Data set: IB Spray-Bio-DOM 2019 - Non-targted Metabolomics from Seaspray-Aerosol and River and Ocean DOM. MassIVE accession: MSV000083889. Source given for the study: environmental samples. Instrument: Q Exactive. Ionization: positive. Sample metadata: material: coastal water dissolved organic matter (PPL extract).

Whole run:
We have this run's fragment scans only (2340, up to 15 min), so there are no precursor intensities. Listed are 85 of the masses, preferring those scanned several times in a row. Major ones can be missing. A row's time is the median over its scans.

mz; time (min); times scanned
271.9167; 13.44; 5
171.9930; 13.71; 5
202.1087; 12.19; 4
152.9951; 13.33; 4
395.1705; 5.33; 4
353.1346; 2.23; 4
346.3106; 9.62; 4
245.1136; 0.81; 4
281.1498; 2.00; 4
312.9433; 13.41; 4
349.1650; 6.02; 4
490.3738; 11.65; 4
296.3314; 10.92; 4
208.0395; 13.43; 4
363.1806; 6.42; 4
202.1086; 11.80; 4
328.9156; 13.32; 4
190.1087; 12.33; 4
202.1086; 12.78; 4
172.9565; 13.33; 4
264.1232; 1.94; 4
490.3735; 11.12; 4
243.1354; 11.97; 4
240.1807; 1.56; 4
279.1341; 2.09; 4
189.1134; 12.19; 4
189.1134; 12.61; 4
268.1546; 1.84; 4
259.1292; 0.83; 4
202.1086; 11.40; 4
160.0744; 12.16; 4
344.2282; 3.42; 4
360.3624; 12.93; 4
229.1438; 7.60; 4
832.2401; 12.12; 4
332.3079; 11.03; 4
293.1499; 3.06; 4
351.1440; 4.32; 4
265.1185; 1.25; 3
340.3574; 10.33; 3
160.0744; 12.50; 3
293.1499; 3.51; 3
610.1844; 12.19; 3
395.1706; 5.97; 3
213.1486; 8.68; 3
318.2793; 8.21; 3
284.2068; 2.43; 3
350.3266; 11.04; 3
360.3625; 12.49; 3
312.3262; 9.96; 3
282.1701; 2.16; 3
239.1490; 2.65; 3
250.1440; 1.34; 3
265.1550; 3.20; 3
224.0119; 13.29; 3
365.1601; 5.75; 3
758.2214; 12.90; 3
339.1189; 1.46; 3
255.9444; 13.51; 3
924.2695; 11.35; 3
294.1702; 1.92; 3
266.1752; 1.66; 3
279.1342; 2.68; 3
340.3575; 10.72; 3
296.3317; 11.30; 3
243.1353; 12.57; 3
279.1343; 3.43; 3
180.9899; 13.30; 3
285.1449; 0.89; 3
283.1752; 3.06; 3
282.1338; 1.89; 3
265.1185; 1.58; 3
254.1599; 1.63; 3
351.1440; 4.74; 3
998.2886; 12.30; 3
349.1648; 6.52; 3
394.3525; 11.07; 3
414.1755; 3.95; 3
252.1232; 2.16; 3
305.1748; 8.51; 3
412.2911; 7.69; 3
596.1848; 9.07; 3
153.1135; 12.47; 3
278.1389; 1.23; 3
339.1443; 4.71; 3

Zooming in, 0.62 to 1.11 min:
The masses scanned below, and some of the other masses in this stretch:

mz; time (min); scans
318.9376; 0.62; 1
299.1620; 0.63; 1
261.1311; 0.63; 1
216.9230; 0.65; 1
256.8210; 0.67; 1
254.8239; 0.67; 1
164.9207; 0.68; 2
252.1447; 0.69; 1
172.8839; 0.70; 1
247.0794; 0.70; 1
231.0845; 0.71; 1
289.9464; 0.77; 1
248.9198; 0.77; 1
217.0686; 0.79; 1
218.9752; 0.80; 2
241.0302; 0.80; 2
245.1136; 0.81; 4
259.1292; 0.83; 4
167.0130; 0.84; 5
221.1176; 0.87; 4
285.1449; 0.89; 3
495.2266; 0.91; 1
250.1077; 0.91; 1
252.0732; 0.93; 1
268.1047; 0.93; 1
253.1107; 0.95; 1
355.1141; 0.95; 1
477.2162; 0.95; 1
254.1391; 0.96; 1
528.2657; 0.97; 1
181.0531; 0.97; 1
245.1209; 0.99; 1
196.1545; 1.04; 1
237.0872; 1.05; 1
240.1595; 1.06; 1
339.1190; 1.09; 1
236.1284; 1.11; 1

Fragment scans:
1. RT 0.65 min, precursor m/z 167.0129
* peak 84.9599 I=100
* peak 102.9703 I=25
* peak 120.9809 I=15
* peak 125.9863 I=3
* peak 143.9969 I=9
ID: Reads as inorganic or metal-containing ion. (p = 0.80)

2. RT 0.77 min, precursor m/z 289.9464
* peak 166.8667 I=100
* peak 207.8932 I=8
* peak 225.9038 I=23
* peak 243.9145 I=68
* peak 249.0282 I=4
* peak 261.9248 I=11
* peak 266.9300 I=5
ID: Reads as inorganic or metal-containing ion. (p = 0.80)

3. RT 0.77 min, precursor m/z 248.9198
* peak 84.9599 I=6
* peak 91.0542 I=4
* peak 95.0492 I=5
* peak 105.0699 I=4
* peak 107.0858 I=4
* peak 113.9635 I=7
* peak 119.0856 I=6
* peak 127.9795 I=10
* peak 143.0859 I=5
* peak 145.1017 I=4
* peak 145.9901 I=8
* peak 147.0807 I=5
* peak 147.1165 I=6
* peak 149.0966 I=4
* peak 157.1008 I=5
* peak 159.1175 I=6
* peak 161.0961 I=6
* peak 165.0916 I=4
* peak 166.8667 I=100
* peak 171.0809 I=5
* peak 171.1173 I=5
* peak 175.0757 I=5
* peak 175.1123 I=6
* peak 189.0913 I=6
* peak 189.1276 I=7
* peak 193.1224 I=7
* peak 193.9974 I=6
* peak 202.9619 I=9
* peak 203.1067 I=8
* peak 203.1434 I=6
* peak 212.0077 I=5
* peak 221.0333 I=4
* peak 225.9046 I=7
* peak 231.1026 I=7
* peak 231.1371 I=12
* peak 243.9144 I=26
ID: No confident match or formula.

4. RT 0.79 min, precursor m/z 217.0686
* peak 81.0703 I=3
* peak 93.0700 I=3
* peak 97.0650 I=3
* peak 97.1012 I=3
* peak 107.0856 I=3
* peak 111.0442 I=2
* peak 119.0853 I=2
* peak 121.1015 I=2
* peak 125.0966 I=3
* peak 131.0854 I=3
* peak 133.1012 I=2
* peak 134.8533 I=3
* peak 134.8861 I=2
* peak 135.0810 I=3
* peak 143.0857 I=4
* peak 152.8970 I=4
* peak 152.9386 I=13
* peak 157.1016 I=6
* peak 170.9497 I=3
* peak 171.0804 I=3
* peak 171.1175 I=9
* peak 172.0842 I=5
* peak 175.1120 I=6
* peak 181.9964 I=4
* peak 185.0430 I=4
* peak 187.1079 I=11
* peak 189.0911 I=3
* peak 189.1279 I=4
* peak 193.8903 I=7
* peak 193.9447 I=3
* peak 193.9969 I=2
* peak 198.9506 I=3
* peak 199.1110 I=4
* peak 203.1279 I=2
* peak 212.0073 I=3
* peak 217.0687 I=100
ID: Best ion formula, uncertain: C7H14NaO6+. This scan alone may not settle the call.

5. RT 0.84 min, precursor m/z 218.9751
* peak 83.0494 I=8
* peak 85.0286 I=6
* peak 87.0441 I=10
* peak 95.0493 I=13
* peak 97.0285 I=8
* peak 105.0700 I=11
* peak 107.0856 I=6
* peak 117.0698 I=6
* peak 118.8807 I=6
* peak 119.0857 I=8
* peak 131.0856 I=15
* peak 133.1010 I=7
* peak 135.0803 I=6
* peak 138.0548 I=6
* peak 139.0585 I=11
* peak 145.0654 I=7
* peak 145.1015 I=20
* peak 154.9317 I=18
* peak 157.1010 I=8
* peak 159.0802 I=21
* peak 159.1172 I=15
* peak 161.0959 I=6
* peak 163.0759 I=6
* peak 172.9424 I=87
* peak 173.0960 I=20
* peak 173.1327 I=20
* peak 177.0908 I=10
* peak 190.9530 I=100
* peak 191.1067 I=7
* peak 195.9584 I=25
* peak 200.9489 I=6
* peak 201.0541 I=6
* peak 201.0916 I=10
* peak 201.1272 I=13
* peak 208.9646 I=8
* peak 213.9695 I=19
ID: Reads as inorganic or metal-containing ion. This scan alone may not settle the call. (p = 0.78)

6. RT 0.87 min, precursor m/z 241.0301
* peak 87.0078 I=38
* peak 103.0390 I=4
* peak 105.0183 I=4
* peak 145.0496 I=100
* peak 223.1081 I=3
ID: Small ions: 145.0496 C6H9O4+, 87.0078 C3H3O3+.

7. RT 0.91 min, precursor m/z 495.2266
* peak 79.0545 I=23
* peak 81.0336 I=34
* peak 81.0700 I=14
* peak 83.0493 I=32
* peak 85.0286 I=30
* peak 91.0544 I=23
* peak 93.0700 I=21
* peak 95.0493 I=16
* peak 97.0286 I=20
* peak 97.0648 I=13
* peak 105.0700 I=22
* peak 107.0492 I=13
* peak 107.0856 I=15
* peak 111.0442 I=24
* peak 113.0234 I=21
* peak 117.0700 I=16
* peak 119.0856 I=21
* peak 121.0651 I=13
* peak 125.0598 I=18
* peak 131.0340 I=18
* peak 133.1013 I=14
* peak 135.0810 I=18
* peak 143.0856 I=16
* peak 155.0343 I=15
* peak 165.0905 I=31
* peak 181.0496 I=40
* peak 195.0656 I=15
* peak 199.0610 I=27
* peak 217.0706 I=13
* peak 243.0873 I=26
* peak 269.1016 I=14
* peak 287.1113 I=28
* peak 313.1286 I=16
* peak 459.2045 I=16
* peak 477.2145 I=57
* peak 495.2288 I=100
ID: Small ions: 155.0343 C7H7O4+, 143.0856 C11H11+, 135.0810 C9H11O+, 133.1013 C10H13+, 131.0340 C5H7O4+, 125.0598 C7H9O2+, 121.0651 C8H9O+, 119.0856 C9H11+, 117.0700 C9H9+, 113.0234 C5H5O3+, 111.0442 C6H7O2+, 107.0856 C8H11+, 107.0492 C7H7O+, 105.0700 C8H9+, 97.0648 C6H9O+, 97.0286 C5H5O2+, 95.0493 C6H7O+, 93.0700 C7H9+, 91.0544 C7H7+, 85.0286 C4H5O2+, 83.0493 C5H7O+, 81.0700 C6H9+, 81.0336 C5H5O+, 79.0545 C6H7+.

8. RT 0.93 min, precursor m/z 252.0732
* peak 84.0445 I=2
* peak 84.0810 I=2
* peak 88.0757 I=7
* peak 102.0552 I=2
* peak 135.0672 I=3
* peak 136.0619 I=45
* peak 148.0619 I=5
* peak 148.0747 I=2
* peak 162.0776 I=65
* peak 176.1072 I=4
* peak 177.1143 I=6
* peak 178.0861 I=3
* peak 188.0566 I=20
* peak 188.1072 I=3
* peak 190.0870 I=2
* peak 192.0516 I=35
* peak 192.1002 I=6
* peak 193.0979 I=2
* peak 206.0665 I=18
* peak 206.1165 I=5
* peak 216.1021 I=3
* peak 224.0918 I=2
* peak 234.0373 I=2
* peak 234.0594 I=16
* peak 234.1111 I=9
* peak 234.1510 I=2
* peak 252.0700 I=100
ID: Mass differences fit C2H4O2 to 192.0516, CH2O2 + H2O to 188.0566. Tentative formulas, best first: C9H10N5O4+ 0.79. If right, neutral C9H9N5O4, [M+H]+. Under C9H10N5O4+: fragments: 206.0665 C8H8N5O2+, 192.0516 C7H6N5O2+, 188.0566 C8H6N5O+, 162.0776 C7H8N5+, 148.0619 C6H6N5+, 136.0619 C5H6N5+, 135.0672 C6H7N4+.

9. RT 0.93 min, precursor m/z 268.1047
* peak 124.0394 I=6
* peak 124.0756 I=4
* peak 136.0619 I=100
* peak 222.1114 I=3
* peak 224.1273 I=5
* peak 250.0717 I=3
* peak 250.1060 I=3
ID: [M+H]+ of C10H13N5O4, probably Adenosine, Nc1ncnc2c1ncn2C1OC(CO)C(O)C1O. (p = 0.71). Likely class: Purine nucleosides.
Peak assignments: m/z 124.0394 C6H6NO2+; m/z 136.0619 C5H6N5+ protonated adenine
Possible structures for C10H13N5O4 [M+H]+ (probability): Adenosine, Nc1ncnc2c1ncn2C1OC(CO)C(O)C1O (71%); other (29%)

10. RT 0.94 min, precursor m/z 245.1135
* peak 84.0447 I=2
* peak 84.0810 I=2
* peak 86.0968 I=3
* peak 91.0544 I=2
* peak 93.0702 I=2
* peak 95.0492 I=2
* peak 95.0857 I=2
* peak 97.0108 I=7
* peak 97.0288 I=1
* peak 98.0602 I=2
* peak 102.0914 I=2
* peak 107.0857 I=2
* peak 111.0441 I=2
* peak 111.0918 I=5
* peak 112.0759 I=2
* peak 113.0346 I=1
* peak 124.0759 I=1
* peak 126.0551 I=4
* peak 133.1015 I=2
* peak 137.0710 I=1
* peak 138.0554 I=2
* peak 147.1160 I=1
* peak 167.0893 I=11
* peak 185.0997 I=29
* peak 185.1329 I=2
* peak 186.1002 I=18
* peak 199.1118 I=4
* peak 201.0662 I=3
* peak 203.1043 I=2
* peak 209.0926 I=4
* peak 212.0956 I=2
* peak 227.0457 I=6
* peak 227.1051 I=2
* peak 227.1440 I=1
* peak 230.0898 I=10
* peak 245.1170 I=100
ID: Mass differences fit 2 H2O to 209.0926. Small ions: 138.0554 C7H8NO2+, 137.0710 C7H9N2O+, 133.1015 C10H13+, 126.0551 C6H8NO2+, 124.0759 C7H10NO+, 113.0346 C4H5N2O2+, 112.0759 C6H10NO+, 111.0918 C6H11N2+, 111.0441 C6H7O2+, 107.0857 C8H11+, 102.0914 C5H12NO+, 98.0602 C5H8NO+, 97.0288 C5H5O2+, 95.0857 C7H11+, 95.0492 C6H7O+, 93.0702 C7H9+, 91.0544 C7H7+, 86.0968 C5H12N+, 84.0810 C5H10N+, 84.0447 C4H6NO+.

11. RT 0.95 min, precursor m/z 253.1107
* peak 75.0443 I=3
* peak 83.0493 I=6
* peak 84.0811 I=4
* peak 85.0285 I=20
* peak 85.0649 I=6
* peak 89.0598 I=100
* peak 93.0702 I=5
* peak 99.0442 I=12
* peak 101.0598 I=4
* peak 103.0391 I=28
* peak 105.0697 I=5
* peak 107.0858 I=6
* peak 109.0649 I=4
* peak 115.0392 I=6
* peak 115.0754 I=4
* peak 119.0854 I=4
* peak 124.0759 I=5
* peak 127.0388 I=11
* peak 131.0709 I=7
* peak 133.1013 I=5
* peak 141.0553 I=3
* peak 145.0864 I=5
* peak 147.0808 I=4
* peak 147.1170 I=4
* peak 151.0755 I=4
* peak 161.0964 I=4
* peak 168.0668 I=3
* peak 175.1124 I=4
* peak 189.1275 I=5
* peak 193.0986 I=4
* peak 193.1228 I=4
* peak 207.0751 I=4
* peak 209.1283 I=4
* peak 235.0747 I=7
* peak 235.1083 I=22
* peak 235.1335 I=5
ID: Small ions: 145.0864 C7H13O3+, 133.1013 C10H13+, 107.0858 C8H11+, 103.0391 C4H7O3+, 89.0598 C4H9O2+, 85.0649 C5H9O+, 83.0493 C5H7O+. Tentative formulas, best first: C10H21O5S+ 0.10.

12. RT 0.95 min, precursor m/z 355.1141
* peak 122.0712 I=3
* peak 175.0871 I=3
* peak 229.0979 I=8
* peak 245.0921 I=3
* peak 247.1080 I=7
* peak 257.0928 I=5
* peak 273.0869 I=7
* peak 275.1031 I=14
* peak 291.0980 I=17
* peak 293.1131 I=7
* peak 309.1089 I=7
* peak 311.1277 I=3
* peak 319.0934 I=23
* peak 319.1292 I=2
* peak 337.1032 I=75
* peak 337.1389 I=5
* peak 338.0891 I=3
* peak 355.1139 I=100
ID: Likely formula C15H18N2O8 ([M+H]+, ion C15H19N2O8+). (p = 0.88).
Peak assignments: m/z 175.0871 C10H11N2O+; m/z 229.0979 C13H13N2O2+; m/z 247.1080 C13H15N2O3+; m/z 257.0928 C14H13N2O3+; m/z 273.0869 C14H13N2O4+; m/z 275.1031 C14H15N2O4+ (loss of CH4O4); m/z 291.0980 C14H15N2O5+ (loss of CH2O2 + H2O); m/z 293.1131 C14H17N2O5+ (loss of CH2O3); m/z 309.1089 C14H17N2O6+ (loss of CH2O2); m/z 319.0934 C15H15N2O6+ (loss of 2 H2O); m/z 337.1032 C15H17N2O7+ (loss of H2O); m/z 355.1139 precursor
Possible structures for C15H18N2O8 [M+H]+ (probability): O=C(O)CCCC(NC=CC1=CC(C(=O)O)=NC(C(=O)O)C1)C(=O)O (in silico) (8%); Nc1c(CC(=O)O)c(N)c(CC(=O)O)c(CC(=O)O)c1CCC(=O)O (4%); Nc1c(CCC(=O)O)c(CC(=O)O)c(N)c(CC(=O)O)c1CC(=O)O (3%); other (85%)

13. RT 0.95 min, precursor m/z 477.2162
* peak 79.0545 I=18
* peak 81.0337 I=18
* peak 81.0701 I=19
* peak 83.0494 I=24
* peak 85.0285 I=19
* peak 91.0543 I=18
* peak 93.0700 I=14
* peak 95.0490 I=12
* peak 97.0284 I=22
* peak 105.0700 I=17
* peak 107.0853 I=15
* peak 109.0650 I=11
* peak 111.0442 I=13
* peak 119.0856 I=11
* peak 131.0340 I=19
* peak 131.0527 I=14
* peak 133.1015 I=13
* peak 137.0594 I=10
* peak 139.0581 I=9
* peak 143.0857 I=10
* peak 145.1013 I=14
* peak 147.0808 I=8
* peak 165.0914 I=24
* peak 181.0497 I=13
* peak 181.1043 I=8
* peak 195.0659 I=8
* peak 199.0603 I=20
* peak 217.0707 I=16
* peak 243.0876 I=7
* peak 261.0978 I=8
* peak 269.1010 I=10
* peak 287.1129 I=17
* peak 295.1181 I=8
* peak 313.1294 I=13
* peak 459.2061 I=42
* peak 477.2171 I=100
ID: Mass differences fit H2O to 459.2061. Small ions: 165.0914 C10H13O2+, 145.1013 C11H13+, 143.0857 C11H11+, 133.1015 C10H13+, 131.0340 C5H7O4+, 119.0856 C9H11+, 111.0442 C6H7O2+, 109.0650 C7H9O+, 107.0853 C8H11+, 105.0700 C8H9+, 97.0284 C5H5O2+, 95.0490 C6H7O+, 93.0700 C7H9+, 91.0543 C7H7+, 85.0285 C4H5O2+, 83.0494 C5H7O+, 81.0701 C6H9+, 81.0337 C5H5O+, 79.0545 C6H7+. Tentative formulas, best first: C17H34N4NaO10+ 0.27.

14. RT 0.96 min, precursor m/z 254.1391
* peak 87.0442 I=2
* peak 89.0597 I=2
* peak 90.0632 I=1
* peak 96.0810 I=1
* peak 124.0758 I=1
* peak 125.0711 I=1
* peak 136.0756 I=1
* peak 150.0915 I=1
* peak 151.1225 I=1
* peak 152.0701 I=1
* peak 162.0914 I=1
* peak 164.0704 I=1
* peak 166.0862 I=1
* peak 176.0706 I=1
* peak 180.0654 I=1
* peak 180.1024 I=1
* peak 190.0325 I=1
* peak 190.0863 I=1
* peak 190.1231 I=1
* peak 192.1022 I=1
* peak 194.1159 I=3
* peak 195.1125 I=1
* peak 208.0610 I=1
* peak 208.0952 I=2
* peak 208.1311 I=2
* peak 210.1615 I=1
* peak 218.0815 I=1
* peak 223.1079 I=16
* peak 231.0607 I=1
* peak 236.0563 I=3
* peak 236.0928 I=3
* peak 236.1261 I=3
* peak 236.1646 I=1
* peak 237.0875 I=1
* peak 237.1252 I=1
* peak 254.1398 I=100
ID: Best ion formula, uncertain: C13H20NO4+. Another ion of the same compound would help confirm this.

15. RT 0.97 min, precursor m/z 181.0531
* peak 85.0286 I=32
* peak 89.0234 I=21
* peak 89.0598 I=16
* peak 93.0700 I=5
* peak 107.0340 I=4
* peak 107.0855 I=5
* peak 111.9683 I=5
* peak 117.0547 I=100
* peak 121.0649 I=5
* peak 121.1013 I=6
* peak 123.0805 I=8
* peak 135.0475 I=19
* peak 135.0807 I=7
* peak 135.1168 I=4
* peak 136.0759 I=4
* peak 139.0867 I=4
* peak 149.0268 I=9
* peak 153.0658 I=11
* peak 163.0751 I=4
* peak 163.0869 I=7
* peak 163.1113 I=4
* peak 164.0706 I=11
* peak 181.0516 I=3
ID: Likely formula C6H12O4S ([M+H]+, ion C6H13O4S+). (p = 0.90).
Peak assignments: m/z 85.0286 C4H5O2+; m/z 89.0234 C3H5O3+ (loss of C3H8OS); m/z 89.0598 C4H9O2+ (loss of C2H4O2S); m/z 107.0340 C3H7O4+ (loss of C3H6S); m/z 117.0547 C5H9O3+ (loss of CH4OS); m/z 135.0475 C5H11O2S+ (loss of CH2O2); m/z 149.0268 C5H9O3S+ (loss of CH4O); m/z 181.0516 precursor

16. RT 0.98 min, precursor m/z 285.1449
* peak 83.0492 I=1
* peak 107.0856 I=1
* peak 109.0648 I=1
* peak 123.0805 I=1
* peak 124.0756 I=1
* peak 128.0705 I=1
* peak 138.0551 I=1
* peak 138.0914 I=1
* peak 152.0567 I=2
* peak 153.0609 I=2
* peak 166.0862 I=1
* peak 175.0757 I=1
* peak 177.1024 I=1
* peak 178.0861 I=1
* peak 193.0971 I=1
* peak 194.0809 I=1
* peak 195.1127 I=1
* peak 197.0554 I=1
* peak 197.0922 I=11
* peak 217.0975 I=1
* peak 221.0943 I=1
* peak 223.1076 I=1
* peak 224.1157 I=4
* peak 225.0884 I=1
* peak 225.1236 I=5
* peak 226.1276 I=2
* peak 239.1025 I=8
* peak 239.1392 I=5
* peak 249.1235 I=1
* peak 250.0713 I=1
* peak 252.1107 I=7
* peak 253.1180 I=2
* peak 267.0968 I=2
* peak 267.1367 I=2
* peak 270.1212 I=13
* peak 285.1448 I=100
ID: [M+H]+ of C13H20N2O5, probably Palythene, CC=CNC1=C(OC)C(=NCC(=O)O)CC(O)(CO)C1. (p = 0.75).
Peak assignments: m/z 107.0856 C8H11+; m/z 109.0648 C7H9O+; m/z 124.0756 C7H10NO+; m/z 128.0705 C6H10NO2+; m/z 138.0551 C7H8NO2+; m/z 138.0914 C8H12NO+; m/z 166.0862 C9H12NO2+; m/z 177.1024 C10H13N2O+; m/z 178.0861 C10H12NO2+; m/z 193.0971 C10H13N2O2+ (loss of C3H8O3); m/z 195.1127 C10H15N2O2+ (loss of C3H6O3); m/z 197.0922 C9H13N2O3+ (loss of C4H8O2); m/z 217.0975 C12H13N2O2+; m/z 223.1076 C11H15N2O3+ (loss of C2H6O2); m/z 224.1157 C11H16N2O3+•; m/z 225.1236 C11H17N2O3+ (piece *N=C1CC(O)(CO)CC(NC=CC)=C1OC); m/z 239.1025 C11H15N2O4+ (loss of C2H6O); m/z 239.1392 C12H19N2O3+ (loss of CH2O2); m/z 249.1235 C13H17N2O3+ (loss of 2 H2O); m/z 252.1107 C12H16N2O4+•; m/z 253.1180 C12H17N2O4+ (loss of CH4O); m/z 270.1212 C12H18N2O5+•; m/z 285.1448 precursor
Possible structures for C13H20N2O5 [M+H]+ (probability): Palythene, CC=CNC1=C(OC)C(=NCC(=O)O)CC(O)(CO)C1 (75%); other (25%)

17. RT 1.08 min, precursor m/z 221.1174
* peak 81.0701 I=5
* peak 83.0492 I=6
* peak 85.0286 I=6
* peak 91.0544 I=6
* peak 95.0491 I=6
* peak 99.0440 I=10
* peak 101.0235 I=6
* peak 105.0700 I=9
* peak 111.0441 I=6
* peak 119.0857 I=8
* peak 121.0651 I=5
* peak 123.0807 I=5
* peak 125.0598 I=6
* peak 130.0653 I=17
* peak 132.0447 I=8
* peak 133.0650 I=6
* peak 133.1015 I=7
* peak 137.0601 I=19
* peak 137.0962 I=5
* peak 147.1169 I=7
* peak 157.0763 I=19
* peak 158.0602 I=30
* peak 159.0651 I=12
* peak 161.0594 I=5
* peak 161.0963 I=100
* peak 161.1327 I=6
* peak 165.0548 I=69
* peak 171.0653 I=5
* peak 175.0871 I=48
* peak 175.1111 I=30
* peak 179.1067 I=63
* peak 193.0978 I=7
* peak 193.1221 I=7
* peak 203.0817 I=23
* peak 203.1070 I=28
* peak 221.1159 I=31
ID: Best ion formula, uncertain: C13H17O3+. (p = 0.70).
Peak assignments: m/z 81.0701 C6H9+; m/z 83.0492 C5H7O+; m/z 85.0286 C4H5O2+; m/z 91.0544 C7H7+; m/z 95.0491 C6H7O+; m/z 99.0440 C5H7O2+; m/z 101.0235 C4H5O3+; m/z 105.0700 C8H9+; m/z 111.0441 C6H7O2+; m/z 119.0857 C9H11+; m/z 121.0651 C8H9O+; m/z 123.0807 C8H11O+ (loss of C5H6O2); m/z 125.0598 C7H9O2+ (loss of C6H8O); m/z 133.0650 C9H9O+ (loss of C4H8O2); m/z 133.1015 C10H13+ (loss of C3H4O3); m/z 137.0601 C8H9O2+ (loss of C5H8O); m/z 137.0962 C9H13O+ (loss of C4H4O2); m/z 147.1169 C11H15+ (loss of C2H2O3); m/z 161.0594 C10H9O2+ (loss of C3H8O); m/z 161.0963 C11H13O+ (loss of C2H4O2); m/z 165.0548 C9H9O3+ (loss of C4H8); m/z 175.1111 C12H15O+ (loss of CH2O2); m/z 179.1067 C11H15O2+ (loss of C2H2O); m/z 193.1221 C12H17O2+ (loss of CO); m/z 203.1070 C13H15O2+ (loss of H2O); m/z 221.1159 precursor

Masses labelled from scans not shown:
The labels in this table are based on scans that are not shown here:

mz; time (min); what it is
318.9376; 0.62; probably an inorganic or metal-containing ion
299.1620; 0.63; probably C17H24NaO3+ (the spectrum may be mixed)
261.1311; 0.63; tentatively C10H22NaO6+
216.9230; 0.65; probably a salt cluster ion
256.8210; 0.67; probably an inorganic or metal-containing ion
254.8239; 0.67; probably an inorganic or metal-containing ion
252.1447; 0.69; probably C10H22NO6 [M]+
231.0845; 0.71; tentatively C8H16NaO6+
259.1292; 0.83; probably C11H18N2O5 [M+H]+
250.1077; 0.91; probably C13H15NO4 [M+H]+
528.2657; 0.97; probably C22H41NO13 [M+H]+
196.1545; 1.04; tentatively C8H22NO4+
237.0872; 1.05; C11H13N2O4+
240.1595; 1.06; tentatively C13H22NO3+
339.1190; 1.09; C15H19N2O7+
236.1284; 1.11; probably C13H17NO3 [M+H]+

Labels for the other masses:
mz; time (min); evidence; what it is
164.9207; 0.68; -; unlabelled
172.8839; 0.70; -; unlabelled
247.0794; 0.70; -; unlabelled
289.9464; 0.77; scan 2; probably an inorganic or metal-containing ion
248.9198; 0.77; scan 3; unlabelled
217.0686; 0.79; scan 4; tentatively C7H14NaO6+
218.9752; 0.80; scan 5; probably an inorganic or metal-containing ion
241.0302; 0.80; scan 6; unlabelled
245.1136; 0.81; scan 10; unlabelled
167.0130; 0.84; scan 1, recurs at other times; probably an inorganic or metal-containing ion (perhaps background, or a peak's tail)
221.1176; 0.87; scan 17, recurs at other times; tentatively C13H17O3+ (perhaps background, or a peak's tail)
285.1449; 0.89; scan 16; likely Palythene, C13H20N2O5 [M+H]+
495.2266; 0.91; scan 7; unlabelled
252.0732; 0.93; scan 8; unlabelled
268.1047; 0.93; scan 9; likely Adenosine, C10H13N5O4 [M+H]+
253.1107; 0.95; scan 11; unlabelled
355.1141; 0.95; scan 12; probably C15H18N2O8 [M+H]+
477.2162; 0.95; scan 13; unlabelled
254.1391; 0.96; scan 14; tentatively C13H20NO4+
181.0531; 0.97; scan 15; probably C6H12O4S [M+H]+
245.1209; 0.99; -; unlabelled